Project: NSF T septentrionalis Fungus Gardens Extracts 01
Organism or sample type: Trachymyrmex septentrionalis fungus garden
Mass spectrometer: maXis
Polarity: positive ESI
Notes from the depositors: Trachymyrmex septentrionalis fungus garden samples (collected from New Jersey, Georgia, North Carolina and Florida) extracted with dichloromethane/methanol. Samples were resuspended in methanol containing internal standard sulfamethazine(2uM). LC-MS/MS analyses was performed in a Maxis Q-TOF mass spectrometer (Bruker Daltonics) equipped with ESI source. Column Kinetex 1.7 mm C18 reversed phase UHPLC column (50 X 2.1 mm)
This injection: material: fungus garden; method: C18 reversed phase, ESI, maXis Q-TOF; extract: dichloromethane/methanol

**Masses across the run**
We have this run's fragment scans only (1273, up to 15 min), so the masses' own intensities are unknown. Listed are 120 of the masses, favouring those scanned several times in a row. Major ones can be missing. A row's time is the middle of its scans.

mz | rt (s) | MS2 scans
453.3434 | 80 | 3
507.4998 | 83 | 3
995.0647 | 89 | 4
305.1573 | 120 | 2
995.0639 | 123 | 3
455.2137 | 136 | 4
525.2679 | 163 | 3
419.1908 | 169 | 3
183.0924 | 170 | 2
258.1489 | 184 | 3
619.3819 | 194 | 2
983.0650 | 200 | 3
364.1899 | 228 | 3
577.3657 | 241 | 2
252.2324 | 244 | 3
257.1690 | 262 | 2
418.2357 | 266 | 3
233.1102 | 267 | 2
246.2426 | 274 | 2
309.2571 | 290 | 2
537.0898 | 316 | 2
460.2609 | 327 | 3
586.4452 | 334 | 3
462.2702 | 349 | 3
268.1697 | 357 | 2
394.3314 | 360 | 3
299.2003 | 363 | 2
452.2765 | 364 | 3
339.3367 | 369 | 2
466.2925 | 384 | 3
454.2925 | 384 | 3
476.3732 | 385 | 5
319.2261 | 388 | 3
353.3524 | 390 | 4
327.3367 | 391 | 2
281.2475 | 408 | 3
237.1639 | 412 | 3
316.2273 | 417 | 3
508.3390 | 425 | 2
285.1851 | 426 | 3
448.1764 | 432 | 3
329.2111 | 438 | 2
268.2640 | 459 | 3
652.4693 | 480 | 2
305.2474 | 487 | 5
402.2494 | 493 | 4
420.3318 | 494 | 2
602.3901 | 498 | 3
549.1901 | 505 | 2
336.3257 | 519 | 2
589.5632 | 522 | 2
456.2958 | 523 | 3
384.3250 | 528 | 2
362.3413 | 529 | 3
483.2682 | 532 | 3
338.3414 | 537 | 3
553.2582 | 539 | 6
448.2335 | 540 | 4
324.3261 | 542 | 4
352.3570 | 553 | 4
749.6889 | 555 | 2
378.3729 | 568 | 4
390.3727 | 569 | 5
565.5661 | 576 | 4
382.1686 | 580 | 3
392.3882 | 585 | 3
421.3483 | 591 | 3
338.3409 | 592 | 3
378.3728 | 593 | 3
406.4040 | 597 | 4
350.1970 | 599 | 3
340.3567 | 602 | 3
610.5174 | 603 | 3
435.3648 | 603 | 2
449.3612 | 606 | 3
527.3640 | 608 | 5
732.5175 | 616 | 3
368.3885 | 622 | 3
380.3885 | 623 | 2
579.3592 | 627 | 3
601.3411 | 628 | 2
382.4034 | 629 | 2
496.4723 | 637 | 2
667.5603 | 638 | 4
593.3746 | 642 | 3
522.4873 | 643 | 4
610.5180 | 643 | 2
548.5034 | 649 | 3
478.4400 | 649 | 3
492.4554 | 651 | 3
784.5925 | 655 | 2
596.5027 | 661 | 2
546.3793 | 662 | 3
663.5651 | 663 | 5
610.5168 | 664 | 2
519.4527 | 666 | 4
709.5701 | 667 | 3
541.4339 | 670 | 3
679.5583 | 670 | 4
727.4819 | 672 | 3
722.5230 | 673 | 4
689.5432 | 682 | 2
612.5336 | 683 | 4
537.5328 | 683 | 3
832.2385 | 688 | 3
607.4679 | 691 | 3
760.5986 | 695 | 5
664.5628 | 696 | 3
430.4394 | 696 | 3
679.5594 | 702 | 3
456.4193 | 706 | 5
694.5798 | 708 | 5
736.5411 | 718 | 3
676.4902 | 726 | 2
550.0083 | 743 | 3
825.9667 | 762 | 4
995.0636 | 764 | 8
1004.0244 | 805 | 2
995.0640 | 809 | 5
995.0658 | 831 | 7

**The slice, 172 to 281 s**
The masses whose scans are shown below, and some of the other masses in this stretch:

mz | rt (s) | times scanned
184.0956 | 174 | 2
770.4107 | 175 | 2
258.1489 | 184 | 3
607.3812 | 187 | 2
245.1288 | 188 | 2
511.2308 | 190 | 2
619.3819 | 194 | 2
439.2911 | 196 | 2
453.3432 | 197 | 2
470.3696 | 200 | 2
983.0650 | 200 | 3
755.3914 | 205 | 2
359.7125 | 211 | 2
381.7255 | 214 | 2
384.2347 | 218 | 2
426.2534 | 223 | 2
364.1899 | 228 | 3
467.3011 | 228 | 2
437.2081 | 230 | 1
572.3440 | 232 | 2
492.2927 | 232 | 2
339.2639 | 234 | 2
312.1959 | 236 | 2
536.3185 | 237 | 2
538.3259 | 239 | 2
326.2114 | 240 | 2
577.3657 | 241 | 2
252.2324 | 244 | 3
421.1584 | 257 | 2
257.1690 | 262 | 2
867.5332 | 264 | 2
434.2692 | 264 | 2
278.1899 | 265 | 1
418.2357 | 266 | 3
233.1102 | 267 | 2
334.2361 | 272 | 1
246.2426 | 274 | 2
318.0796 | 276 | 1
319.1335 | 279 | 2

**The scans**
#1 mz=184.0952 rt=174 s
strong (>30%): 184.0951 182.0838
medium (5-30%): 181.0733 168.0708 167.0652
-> Best ion formula, uncertain: C12H11N2+. The selected precursor is its M+1 isotope peak.

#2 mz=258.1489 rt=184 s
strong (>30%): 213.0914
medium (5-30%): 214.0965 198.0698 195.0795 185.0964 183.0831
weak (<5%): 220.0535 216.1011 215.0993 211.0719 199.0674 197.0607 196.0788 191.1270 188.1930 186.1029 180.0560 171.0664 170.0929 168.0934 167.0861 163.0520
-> Composition C16H20NO2+; not identified further. Estimated probability 1.00.
Peak formulas, by exact mass: 167.0861 = C13H11+ (loss of C3H9NO2); 185.0964 = C13H13O+ (loss of C3H7NO); 195.0795 = C14H11O+; 213.0914 = C14H13O2+ (loss of C2H7N)

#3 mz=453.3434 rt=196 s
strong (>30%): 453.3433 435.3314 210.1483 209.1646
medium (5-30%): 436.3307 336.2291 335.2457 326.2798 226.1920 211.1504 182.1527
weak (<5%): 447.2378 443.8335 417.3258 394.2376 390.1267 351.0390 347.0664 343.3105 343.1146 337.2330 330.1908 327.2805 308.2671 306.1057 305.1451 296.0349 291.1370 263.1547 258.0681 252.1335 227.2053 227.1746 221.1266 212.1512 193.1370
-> Composition C24H45N4O4+; not identified further. Estimated probability 1.00. Likely class: Lactams.
Peak formulas, by exact mass: 209.1646 = C12H21N2O+; 210.1483 = C12H20NO2+; 226.1920 = C12H24N3O+; 227.1746 = C12H23N2O2+; 252.1335 = C12H18N3O3+; 326.2798 = C18H36N3O2+; 335.2457 = C20H33NO3+•; 343.3105 = C23H39N2+; 435.3314 = C24H43N4O3+ (loss of H2O); 453.3433 = precursor

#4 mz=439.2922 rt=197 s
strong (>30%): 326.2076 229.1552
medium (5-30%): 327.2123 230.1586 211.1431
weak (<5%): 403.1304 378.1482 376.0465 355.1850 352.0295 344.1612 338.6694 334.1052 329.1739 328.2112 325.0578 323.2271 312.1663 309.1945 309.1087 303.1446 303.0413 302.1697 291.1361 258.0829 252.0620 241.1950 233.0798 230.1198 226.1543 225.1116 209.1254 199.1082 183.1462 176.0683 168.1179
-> Likely formula C22H38N4O5 ([M+H]+, ion C22H39N4O5+). Estimated probability 0.93. Likely class: Polypeptides.
Peak formulas, by exact mass: 211.1431 = C11H19N2O2+; 229.1552 = C11H21N2O3+; 326.2076 = C16H28N3O4+
Chance of each structure for C22H38N4O5 [M+H]+: CC(C)CC(N)C(=O)N1CCCC1C(=O)N1CCCC1C(=O)NC(CC(C)C)C(=O)O (0.06); CCC(C)C(N)C(=O)N1CCCC1C(=O)N1CCCC1C(=O)NC(CC(C)C)C(=O)O (in silico) (0.05); CCC(C)C(N)C(=O)N1CCCC1C(=O)N1CCCC1C(=O)NC(C(=O)O)C(C)CC (in silico) (0.04); not listed (0.85)

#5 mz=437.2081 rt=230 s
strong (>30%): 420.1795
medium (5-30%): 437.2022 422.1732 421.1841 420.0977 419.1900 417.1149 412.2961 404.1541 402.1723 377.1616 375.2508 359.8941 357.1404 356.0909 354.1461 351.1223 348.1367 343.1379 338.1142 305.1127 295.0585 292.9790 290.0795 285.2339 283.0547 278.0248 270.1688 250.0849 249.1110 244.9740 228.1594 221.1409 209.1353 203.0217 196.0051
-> Ranked ion formulas (unconfirmed): C20H34N2NaO5S+ 0.72; C25H29N2O5+ 0.23. If right, neutral C20H34N2O5S, [M+Na]+. If C20H34N2NaO5S+: peaks explained: 420.1795 C20H31NNaO5S+, 351.1223 C16H24NaO5S+, 305.1127 C10H22N2NaO5S+, 270.1688 C14H24NO4+, 249.1110 C14H17O4+, 228.1594 C12H22NO3+, 209.1353 C13H21S+, 196.0051 C8H6NO3S+.

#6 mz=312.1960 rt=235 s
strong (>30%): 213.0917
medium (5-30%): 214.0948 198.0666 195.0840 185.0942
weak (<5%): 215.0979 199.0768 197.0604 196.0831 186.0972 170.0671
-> Best ion formula, uncertain: C20H26NO2+. This scan alone may not settle the call. Estimated probability 0.83.
Peak formulas, by exact mass: 213.0917 = C14H13O2+ (loss of C6H13N)

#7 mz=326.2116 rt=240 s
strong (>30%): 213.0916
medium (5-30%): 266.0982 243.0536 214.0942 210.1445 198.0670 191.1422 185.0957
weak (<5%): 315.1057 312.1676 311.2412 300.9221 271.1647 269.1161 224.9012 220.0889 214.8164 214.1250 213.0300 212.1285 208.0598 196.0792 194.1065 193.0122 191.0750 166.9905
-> Best ion formula, uncertain: C21H28NO2+. This scan alone may not settle the call. Estimated probability 0.84.
Peak formulas, by exact mass: 185.0957 = C13H13O+; 191.1422 = C13H19O+; 213.0916 = C14H13O2+

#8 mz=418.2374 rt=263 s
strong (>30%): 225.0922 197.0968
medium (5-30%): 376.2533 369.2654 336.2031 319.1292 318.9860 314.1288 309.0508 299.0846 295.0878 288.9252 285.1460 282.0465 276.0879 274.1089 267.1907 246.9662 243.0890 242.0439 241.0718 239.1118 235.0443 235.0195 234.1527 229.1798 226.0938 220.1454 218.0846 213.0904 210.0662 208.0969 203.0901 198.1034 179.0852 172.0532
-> Best ion formula, uncertain: C27H32NO3+.

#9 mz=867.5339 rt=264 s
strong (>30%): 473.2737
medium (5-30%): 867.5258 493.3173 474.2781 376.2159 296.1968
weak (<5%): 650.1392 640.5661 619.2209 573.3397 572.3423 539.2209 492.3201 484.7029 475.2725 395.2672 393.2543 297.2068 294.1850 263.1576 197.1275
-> Likely formula C45H70N8O9 ([M+H]+, ion C45H71N8O9+). Estimated probability 0.76.
Peak formulas, by exact mass: 197.1275 = C10H17N2O2+; 296.1968 = C15H26N3O3+; 376.2159 = C10H30N7O8+; 393.2543 = C25H33N2O2+; 867.5258 = precursor

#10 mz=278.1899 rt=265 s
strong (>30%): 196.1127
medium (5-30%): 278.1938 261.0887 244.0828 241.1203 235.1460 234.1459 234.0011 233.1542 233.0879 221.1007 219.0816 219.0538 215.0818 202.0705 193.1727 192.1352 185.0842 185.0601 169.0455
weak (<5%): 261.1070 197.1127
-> Ranked ion formulas (unconfirmed): C20H24N+ 0.12.

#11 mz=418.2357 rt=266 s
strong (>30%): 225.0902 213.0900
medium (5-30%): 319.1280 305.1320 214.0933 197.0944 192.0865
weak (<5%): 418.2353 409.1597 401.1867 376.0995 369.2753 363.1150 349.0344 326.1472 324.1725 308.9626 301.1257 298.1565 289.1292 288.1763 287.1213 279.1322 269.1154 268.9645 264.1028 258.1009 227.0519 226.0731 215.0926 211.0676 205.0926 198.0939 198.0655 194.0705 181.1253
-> Composition C27H32NO3+; not identified further. This scan alone may not settle the call. Estimated probability 0.92.
Peak formulas, by exact mass: 213.0900 = C14H13O2+; 225.0902 = C15H13O2+; 305.1320 = C24H17+; 418.2353 = precursor

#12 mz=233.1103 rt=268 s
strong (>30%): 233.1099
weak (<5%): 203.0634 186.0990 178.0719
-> Best ion formula, uncertain: C13H17N2S+.

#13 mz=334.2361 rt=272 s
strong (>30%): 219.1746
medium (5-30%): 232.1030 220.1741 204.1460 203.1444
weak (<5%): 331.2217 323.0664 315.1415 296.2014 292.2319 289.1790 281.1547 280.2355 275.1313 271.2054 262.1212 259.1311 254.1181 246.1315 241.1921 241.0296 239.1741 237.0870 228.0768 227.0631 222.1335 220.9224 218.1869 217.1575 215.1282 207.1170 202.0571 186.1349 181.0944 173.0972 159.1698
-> Best ion formula, uncertain: C20H32NO3+. This scan alone may not settle the call. Estimated probability 0.78.
Peak formulas, by exact mass: 219.1746 = C15H23O+

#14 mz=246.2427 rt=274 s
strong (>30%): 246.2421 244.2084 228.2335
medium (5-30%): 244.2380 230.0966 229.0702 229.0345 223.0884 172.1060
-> Best ion formula, uncertain: C14H32NO2+. This scan alone may not settle the call.

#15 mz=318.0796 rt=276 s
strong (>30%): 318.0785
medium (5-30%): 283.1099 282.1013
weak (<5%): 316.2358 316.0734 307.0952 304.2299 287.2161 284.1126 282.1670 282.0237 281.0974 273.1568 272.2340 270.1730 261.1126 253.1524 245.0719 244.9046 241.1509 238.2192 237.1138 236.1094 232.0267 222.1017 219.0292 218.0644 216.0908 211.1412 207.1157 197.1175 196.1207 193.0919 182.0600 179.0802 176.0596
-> Best ion formula, uncertain: C19H13ClN3+. Estimated probability 0.54.
Peak formulas, by exact mass: 282.1013 = C19H12N3+ (loss of HCl); 283.1099 = C19H13N3+•; 318.0785 = precursor

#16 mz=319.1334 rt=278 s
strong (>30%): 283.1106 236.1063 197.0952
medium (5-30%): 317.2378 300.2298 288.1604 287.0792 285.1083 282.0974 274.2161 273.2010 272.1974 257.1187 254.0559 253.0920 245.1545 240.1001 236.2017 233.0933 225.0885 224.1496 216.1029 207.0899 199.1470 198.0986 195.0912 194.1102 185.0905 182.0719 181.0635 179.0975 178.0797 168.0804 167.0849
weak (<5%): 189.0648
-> Composition C21H19O3+; not identified further. This scan alone may not settle the call.

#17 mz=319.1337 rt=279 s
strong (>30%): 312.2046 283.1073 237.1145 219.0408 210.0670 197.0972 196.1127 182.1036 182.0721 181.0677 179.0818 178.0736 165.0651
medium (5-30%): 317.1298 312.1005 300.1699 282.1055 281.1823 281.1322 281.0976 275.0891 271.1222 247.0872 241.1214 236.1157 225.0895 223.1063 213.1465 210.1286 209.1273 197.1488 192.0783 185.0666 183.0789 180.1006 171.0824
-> Best ion formula, uncertain: C21H19O3+. This scan alone may not settle the call.

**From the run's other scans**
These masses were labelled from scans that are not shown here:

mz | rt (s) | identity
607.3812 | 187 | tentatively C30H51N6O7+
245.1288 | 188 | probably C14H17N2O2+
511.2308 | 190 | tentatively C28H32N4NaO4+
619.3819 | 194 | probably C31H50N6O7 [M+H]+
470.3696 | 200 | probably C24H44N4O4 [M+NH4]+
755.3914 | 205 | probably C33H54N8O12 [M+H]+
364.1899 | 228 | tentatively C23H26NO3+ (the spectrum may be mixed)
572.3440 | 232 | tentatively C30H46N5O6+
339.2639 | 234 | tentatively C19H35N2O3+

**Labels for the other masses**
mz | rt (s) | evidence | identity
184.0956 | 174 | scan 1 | perhaps an isotope peak of C12H11N2+
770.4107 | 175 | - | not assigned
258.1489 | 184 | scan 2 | C16H20NO2+
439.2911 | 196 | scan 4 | probably C22H38N4O5 [M+H]+
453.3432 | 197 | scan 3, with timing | probably [M+H]+ of the molecule that gives 470.3696 (C24H44N4O4)
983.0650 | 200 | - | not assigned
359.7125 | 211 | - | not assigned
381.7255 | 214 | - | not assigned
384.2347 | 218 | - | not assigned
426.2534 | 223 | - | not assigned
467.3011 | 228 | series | probably a PEG-type polymer or detergent, one of a series with steps of C2H4O
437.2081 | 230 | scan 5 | not assigned
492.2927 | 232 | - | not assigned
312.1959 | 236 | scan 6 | tentatively C20H26NO2+
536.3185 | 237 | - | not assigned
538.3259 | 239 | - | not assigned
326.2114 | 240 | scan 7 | tentatively C21H28NO2+
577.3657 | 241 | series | probably a PEG-type polymer or detergent, one of a series with steps of C2H4O
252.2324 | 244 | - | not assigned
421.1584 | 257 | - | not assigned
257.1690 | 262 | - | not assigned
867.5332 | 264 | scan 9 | probably C45H70N8O9 [M+H]+
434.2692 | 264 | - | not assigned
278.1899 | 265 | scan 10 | not assigned
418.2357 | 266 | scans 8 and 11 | tentatively C27H32NO3+
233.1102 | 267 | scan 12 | tentatively C13H17N2S+
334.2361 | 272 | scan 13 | tentatively C20H32NO3+
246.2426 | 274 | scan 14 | tentatively C14H32NO2+
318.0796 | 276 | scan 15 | tentatively C19H13ClN3+
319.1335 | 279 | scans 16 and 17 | probably C21H19O3+

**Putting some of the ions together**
- At 200 s, 2 masses probably come from one molecule, C24H44N4O4: 470.3696 [M+NH4]+ and 453.3432 [M+H]+.